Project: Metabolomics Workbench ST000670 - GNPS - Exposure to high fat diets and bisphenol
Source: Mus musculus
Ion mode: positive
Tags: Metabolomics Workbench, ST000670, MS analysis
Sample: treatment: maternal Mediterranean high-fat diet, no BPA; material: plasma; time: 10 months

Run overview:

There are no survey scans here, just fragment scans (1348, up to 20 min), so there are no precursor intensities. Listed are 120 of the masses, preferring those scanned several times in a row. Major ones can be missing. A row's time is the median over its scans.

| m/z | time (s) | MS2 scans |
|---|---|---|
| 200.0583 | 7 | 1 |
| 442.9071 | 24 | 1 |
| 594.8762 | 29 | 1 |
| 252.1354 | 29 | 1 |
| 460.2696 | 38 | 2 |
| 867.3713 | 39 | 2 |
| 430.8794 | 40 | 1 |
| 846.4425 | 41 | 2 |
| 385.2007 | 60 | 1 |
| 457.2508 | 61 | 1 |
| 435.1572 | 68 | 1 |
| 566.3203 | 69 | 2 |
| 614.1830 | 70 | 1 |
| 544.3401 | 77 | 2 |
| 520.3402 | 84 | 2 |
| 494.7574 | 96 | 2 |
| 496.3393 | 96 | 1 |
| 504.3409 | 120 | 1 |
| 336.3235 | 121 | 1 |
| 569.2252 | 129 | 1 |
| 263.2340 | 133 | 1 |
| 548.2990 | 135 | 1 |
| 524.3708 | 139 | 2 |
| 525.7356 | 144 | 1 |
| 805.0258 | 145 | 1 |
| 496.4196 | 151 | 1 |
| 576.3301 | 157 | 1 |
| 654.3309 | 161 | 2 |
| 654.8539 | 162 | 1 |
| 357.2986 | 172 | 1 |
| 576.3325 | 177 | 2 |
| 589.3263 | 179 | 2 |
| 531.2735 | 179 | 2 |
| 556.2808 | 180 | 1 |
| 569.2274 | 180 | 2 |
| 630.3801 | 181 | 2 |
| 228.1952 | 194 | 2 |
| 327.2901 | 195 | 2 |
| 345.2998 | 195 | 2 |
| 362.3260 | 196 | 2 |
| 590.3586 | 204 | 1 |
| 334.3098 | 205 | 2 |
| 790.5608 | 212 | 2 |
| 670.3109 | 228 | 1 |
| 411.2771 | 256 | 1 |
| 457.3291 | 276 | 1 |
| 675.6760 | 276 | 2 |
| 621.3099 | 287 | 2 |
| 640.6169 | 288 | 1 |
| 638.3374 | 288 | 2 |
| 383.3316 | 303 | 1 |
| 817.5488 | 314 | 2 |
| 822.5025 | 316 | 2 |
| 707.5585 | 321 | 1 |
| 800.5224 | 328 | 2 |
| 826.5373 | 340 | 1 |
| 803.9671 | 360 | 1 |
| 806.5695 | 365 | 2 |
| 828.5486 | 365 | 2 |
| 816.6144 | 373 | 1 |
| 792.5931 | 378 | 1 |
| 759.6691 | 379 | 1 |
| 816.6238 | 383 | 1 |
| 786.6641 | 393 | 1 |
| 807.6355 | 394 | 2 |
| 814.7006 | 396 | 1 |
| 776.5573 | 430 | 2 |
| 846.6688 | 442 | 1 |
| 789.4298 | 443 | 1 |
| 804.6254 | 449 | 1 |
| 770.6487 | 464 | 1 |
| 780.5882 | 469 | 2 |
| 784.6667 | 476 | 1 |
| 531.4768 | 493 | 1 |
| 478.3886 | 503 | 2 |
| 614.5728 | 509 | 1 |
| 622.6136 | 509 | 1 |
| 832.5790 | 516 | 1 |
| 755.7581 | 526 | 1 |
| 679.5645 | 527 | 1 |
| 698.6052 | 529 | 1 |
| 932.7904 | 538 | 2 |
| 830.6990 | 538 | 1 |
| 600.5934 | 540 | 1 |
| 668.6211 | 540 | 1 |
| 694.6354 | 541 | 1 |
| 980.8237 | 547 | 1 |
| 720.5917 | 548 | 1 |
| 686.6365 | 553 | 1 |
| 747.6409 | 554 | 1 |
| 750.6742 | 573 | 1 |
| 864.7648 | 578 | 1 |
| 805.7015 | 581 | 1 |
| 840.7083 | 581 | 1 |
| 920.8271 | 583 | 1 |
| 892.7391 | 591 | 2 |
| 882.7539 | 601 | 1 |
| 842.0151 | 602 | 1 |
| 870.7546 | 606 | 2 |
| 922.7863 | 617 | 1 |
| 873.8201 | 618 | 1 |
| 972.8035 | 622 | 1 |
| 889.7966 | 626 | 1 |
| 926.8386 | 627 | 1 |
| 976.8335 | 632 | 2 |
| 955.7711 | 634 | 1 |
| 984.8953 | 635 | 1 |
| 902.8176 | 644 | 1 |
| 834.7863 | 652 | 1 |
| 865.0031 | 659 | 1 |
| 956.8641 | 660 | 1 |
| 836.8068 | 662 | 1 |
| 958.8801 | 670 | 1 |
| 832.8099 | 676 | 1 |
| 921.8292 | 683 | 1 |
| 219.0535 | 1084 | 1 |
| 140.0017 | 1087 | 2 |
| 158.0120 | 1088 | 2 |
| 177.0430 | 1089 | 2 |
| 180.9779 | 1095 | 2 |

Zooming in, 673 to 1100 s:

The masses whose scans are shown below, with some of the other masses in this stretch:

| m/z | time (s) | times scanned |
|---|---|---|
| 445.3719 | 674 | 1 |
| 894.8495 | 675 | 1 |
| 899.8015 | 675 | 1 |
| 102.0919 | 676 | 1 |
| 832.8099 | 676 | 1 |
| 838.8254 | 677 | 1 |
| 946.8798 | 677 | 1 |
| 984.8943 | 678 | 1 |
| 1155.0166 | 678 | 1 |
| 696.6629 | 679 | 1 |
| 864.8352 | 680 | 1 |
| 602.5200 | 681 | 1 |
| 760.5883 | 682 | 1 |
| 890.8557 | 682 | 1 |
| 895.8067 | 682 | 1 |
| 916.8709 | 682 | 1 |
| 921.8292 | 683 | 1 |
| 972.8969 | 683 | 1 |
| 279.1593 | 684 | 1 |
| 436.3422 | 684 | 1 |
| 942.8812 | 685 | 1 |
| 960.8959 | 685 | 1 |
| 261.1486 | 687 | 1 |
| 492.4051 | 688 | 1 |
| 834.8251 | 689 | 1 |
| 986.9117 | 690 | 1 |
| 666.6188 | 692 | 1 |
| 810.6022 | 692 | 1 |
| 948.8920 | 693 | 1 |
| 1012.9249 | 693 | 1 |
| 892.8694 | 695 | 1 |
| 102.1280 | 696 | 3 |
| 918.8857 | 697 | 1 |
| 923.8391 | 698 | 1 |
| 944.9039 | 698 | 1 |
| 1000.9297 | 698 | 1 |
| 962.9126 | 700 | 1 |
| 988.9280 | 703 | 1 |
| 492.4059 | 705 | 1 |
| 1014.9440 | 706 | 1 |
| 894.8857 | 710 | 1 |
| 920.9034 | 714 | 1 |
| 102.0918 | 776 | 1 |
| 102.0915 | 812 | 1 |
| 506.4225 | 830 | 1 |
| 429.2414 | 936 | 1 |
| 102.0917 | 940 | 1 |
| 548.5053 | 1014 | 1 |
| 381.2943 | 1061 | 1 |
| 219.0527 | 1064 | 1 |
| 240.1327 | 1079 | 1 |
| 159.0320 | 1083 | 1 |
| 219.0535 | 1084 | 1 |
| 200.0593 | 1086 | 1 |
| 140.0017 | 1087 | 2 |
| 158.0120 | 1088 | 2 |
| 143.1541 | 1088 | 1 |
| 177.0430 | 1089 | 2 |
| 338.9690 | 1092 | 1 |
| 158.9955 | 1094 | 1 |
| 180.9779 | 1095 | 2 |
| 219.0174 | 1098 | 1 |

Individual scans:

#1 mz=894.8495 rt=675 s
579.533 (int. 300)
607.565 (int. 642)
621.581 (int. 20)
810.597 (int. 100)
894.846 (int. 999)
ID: Lipid: TG 53:0 (C56H108O6, [M+NH4]+).
Fragment ions: m/z 579.533 C37H71O4+; m/z 607.565 C39H75O4+; m/z 894.846 C56H112NO6+ (precursor)

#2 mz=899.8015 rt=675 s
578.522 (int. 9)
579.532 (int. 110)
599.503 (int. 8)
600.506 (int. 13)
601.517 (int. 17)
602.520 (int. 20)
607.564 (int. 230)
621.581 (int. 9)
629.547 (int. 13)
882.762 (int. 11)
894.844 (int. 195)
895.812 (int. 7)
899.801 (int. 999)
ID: Elutes with scan 1, and the two masses fit one molecule, C56H108O6, as [M+NH4]+ there and [M+Na]+ here. So this ion is probably C56H108NaO6+.
Fragment ions: m/z 601.517 C37H70NaO4+; m/z 629.547 C39H74NaO4+; m/z 899.801 C56H108NaO6+ (precursor)

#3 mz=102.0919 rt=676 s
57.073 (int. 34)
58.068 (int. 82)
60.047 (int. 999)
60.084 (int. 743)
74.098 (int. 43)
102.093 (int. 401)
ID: Best ion formula, uncertain: C5H12NO+.

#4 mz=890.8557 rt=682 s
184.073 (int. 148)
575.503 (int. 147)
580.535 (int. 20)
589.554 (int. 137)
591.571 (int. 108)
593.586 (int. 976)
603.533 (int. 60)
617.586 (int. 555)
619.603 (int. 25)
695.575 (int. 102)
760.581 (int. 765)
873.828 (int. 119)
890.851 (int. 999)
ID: Best ion formula, uncertain: C57H112NO5+.
Fragment ions: m/z 589.554 C39H73O3+; m/z 591.571 C39H75O3+; m/z 593.586 C39H77O3+; m/z 617.586 C41H77O3+; m/z 873.828 C57H109O5+ (loss of NH3); m/z 890.851 C57H112NO5+ (precursor)

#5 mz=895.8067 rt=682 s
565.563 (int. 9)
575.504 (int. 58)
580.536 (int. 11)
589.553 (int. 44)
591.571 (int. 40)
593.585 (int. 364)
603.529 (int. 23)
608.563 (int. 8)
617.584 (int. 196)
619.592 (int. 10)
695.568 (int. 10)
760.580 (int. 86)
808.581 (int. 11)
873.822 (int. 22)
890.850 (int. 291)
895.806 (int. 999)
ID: Best ion formula, uncertain: C57H108NaO5+.
Fragment ions: m/z 593.585 C39H77O3+; m/z 603.529 C37H72NaO4+; m/z 895.806 C57H108NaO5+ (precursor)

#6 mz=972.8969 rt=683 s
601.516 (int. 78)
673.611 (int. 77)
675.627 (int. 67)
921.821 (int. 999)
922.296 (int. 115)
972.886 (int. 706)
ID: Ion formula C62H118NO6+; adduct and structure open. Much of the strong signal is not assigned to this ion.

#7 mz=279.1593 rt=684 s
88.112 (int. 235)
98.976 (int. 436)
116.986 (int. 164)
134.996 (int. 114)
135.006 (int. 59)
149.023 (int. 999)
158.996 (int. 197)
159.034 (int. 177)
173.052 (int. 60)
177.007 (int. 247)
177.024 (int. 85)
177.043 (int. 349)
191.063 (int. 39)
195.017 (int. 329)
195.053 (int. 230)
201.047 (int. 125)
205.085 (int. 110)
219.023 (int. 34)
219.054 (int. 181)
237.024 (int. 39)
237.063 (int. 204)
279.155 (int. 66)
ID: Likely formula C16H22O4 ([M+H]+, ion C16H23O4+). Much of the strong signal is not assigned to this ion.

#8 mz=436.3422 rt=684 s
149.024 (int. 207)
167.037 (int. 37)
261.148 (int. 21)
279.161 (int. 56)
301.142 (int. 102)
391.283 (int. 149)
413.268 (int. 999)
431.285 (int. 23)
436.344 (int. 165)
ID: Ion formula C26H46NO4+; adduct and structure open. A better scan would help confirm this. Much of the strong signal is not assigned to this ion.

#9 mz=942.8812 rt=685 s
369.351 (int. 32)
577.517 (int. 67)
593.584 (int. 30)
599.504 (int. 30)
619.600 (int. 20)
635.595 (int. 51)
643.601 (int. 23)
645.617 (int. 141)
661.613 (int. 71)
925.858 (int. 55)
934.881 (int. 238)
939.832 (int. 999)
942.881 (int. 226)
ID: Ion formula C61H116NO5+; adduct and structure open. Much of the strong signal is not assigned to this ion.

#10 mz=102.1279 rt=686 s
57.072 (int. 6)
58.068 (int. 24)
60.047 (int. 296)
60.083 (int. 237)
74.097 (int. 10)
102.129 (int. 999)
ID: Best ion formula, uncertain: C6H16N+.

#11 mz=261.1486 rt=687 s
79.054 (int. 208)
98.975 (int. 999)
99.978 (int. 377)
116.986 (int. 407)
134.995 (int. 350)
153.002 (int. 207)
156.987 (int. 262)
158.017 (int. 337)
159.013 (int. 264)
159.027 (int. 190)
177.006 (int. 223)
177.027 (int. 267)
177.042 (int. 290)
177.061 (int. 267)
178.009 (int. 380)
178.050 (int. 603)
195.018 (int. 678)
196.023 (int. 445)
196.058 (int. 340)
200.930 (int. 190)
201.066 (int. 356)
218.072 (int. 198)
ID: Best ion formula, uncertain: C16H21O3+. This ion alone may not settle the call. Much of the strong signal is not assigned to this ion.

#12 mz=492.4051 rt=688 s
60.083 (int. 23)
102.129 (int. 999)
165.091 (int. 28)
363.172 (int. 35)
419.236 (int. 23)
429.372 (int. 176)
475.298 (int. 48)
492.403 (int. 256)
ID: Best ion formula, uncertain: C30H54NO4+. A better scan would help confirm this. (p = 0.70).
Fragment ions: m/z 102.129 C6H16N+; m/z 429.372 C29H49O2+ (loss of CH5NO2); m/z 492.403 C30H54NO4+ (precursor)

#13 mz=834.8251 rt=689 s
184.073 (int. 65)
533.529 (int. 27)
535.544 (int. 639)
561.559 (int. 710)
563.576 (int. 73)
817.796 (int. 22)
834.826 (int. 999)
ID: Best ion formula, uncertain: C54H108NO4+. (p = 0.63). Likely class: Fatty Acyls.
Fragment ions: m/z 535.544 C36H71O2+; m/z 561.559 C38H73O2+; m/z 563.576 C38H75O2+; m/z 834.826 C54H108NO4+ (precursor)

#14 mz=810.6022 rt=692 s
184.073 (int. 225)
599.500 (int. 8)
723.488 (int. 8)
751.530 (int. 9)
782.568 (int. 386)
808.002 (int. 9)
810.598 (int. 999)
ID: Likely formula C46H84NO8P ([M+H]+, ion C46H85NO8P+). (p = 0.89). Likely class: Glycerophospholipids.
Fragment ions: m/z 184.073 C5H15NO4P+; m/z 782.568 C44H81NO8P+ (loss of C2H4); m/z 810.598 C46H85NO8P+ (precursor)

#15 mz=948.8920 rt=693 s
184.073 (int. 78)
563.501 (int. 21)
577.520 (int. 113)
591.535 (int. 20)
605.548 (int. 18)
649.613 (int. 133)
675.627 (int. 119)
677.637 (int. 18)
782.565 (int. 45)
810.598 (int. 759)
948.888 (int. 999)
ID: Ion formula C60H118NO6+; adduct and structure open.

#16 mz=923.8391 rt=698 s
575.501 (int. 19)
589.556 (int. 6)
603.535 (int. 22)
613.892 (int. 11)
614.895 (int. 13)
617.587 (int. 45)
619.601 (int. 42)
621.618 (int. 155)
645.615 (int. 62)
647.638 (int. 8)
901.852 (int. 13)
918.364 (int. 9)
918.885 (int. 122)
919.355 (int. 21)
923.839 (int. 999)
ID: Best ion formula, uncertain: C59H112NaO5+.
Fragment ions: m/z 621.618 C41H81O3+; m/z 647.638 C43H83O3+; m/z 923.839 C59H112NaO5+ (precursor)

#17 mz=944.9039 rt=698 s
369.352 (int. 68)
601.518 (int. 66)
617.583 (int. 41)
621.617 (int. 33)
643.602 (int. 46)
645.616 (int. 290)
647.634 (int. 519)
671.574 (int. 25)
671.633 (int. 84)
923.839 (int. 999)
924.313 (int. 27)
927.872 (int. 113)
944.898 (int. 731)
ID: Ion formula C61H118NO5+; adduct and structure open.

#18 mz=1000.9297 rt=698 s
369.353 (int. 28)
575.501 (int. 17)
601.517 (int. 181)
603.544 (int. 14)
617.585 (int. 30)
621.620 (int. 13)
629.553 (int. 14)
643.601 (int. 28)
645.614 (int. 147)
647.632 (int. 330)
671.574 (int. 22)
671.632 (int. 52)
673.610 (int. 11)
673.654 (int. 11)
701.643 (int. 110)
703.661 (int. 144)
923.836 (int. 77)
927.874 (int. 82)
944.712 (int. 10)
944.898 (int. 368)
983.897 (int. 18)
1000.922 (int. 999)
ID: Best ion formula, uncertain: C64H122NO6+. (p = 0.80). Likely class: Glycerolipids.
Fragment ions: m/z 369.353 C27H45+; m/z 575.501 C37H67O4+; m/z 601.517 C39H69O4+; m/z 617.585 C41H77O3+; m/z 643.601 C43H79O3+; m/z 645.614 C43H81O3+; m/z 647.632 C43H83O3+; m/z 671.632 C45H83O3+; m/z 701.643 C46H85O4+; m/z 703.661 C46H87O4+; m/z 927.874 C61H115O5+ (loss of C3H7NO); m/z 944.898 C61H118NO5+ (loss of C3H4O); m/z 983.897 C64H119O6+ (loss of NH3); m/z 1000.922 C64H122NO6+ (precursor)

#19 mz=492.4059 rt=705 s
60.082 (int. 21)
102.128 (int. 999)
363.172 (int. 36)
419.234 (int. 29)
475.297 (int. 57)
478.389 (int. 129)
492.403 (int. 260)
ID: Best ion formula, uncertain: C30H54NO4+. (p = 0.50).
Fragment ions: m/z 102.128 C6H16N+; m/z 478.389 C29H52NO4+ (loss of CH2); m/z 492.403 C30H54NO4+ (precursor)

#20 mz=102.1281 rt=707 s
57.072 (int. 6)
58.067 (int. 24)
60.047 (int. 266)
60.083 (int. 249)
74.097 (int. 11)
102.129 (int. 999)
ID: Best ion formula, uncertain: C6H16N+. Possibly formed in the source.

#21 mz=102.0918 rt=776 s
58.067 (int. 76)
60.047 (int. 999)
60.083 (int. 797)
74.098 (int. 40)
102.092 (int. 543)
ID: Best ion formula, uncertain: C5H12NO+.

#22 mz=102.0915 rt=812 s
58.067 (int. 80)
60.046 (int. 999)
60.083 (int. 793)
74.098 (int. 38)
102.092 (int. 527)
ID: Best ion formula, uncertain: C5H12NO+.

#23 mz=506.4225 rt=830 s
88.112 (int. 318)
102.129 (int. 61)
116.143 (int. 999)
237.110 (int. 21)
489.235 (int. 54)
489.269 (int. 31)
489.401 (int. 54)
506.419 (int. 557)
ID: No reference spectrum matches. Formula candidates: C31H56NO4+, score 0.44. Low-mass fragments fit 116.143 C7H18N+, 102.129 C6H16N+, 88.112 C5H14N+.

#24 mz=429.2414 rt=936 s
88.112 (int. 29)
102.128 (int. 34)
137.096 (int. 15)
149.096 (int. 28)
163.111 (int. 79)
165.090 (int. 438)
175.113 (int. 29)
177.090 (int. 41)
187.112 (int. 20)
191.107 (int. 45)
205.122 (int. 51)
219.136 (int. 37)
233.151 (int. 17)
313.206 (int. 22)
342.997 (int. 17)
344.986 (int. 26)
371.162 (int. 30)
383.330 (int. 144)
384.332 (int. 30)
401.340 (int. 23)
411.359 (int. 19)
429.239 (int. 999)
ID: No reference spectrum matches. Formula: undetermined. Low-mass fragments fit 102.128 C6H16N+, 88.112 C5H14N+.

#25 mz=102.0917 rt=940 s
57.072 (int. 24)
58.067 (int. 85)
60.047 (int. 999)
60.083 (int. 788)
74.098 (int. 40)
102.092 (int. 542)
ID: Best ion formula, uncertain: C5H12NO+.

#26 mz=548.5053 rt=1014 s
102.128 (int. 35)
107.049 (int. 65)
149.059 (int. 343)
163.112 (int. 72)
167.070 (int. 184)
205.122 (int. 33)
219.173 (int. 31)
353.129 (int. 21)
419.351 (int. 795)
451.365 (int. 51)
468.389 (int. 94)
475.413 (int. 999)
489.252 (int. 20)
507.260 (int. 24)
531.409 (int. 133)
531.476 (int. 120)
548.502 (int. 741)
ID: [M+NH4]+ of C35H62O3; probably Irganox 1076, CCCCCCCCCCCCCCCCCCOC(=O)CCc1cc(C(C)(C)C)c(O)c(C(C)(C)C)c1 or a near isomer. (p = 0.86). Likely class: Fatty Acyls.
Candidates for C35H62O3 [M+NH4]+, with the chance of each: Irganox 1076, CCCCCCCCCCCCCCCCCCOC(=O)CCc1cc(C(C)(C)C)c(O)c(C(C)(C)C)c1 (0.38); octadecyl 3-(2,3-ditert-butyl-4-hydroxyphenyl)propanoate, CCCCCCCCCCCCCCCCCCOC(=O)CCc1ccc(O)c(C(C)(C)C)c1C(C)(C)C (0.03); none of these (0.59)
Fragment ions: m/z 107.049 C7H7O+; m/z 149.059 C9H9O2+; m/z 163.112 C11H15O+; m/z 167.070 C9H11O3+; m/z 419.351 C27H47O3+ (loss of C8H19N); m/z 475.413 C31H55O3+ (loss of C4H11N); m/z 531.476 C35H63O3+ (loss of NH3); m/z 548.502 C35H66NO3+ (precursor)

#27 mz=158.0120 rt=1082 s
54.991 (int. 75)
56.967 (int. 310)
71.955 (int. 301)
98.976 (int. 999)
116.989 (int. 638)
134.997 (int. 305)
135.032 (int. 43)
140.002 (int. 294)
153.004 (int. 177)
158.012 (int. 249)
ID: Probably not a sample metabolite as such: calcium adduct ion, CaC4H8NO3+. (p = 0.91)

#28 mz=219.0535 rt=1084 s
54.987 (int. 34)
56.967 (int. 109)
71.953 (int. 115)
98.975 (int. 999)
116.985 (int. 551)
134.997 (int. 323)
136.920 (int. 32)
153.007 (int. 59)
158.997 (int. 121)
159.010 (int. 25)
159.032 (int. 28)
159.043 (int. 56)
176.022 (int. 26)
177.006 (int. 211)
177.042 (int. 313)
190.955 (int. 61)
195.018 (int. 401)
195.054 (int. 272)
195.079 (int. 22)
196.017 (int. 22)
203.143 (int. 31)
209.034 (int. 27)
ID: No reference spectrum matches. Formula: undetermined. Precursor loses C2H2O to 177.042, C3H6 to 177.006.

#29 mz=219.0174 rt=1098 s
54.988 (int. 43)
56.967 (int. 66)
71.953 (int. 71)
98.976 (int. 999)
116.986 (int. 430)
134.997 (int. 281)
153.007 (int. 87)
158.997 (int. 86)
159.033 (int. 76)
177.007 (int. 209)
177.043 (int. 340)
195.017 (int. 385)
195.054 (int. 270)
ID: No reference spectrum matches. Formula candidates: C4H13O6P2+, score 0.45. Precursor loses C2H2O to 177.007.

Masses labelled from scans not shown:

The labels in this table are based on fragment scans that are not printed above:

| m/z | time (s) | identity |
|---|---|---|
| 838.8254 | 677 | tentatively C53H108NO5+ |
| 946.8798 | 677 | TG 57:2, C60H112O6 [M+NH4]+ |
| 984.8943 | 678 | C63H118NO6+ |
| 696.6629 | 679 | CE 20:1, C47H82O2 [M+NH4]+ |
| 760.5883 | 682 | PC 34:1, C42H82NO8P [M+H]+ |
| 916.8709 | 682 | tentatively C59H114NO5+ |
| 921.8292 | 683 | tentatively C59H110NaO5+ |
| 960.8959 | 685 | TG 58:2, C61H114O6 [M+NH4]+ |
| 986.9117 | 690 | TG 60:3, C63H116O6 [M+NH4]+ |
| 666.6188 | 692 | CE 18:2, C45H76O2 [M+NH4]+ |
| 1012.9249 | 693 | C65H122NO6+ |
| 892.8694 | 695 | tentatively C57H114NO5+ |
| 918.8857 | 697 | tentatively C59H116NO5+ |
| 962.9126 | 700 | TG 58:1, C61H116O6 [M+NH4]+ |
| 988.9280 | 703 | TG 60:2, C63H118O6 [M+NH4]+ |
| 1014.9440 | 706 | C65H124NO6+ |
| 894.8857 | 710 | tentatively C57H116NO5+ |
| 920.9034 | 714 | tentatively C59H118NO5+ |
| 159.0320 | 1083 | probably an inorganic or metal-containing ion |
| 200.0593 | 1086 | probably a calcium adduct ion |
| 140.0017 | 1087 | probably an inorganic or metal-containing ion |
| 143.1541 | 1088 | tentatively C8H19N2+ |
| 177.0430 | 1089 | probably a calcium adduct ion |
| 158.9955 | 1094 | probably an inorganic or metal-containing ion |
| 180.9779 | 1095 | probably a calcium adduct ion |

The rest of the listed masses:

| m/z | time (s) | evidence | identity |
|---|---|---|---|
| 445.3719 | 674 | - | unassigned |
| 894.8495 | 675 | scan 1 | TG 53:0, C56H108O6 [M+NH4]+ |
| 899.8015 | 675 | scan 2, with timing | probably [M+Na]+ of the molecule that gives 894.8495 (TG 53:0) |
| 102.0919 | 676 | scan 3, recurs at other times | tentatively C5H12NO+ (perhaps background, or a peak's tail) |
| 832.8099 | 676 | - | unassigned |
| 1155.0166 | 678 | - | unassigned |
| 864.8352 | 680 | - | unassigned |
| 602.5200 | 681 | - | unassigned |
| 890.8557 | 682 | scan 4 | tentatively C57H112NO5+ |
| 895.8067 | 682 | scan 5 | tentatively C57H108NaO5+ |
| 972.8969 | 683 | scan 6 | probably C62H118NO6+ (the spectrum may be mixed) |
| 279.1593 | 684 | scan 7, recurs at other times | probably C16H22O4 [M+H]+ (the spectrum may be mixed) (perhaps background, or a peak's tail) |
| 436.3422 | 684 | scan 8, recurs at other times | probably C26H46NO4+ (the spectrum may be mixed) (perhaps background, or a peak's tail) |
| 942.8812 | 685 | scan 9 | probably C61H116NO5+ (the spectrum may be mixed) |
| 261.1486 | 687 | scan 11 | tentatively C16H21O3+ (the spectrum may be mixed) |
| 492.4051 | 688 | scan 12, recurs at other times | tentatively C30H54NO4+ (perhaps background, or a peak's tail) |
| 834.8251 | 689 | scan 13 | tentatively C54H108NO4+ |
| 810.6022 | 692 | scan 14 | probably C46H84NO8P [M+H]+ |
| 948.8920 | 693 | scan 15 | probably C60H118NO6+ |
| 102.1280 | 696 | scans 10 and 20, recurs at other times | tentatively C6H16N+ (perhaps background, or a peak's tail) |
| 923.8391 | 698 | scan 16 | tentatively C59H112NaO5+ |
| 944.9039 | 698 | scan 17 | probably C61H118NO5+ |
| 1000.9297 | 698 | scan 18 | tentatively C64H122NO6+ |
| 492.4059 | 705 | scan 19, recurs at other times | tentatively C30H54NO4+ (perhaps background, or a peak's tail) |
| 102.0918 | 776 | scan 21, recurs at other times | tentatively C5H12NO+ (perhaps background, or a peak's tail) |
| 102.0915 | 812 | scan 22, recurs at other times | tentatively C5H12NO+ (perhaps background, or a peak's tail) |
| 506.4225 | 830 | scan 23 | unassigned |
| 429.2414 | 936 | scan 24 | unassigned |
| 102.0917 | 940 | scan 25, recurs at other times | tentatively C5H12NO+ (perhaps background, or a peak's tail) |
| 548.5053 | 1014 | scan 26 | likely Irganox 1076 or an isomer, C35H62O3 [M+NH4]+, usually a lab contaminant |
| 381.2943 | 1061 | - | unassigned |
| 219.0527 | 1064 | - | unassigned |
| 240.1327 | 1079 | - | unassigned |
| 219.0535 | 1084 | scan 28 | unassigned |
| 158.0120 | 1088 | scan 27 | probably a calcium adduct ion |
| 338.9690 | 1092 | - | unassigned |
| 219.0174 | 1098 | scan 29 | unassigned |

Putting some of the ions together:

- At 675 s, 2 masses probably come from one molecule, TG 53:0 (C56H108O6): 894.8495 [M+NH4]+ and 899.8015 [M+Na]+.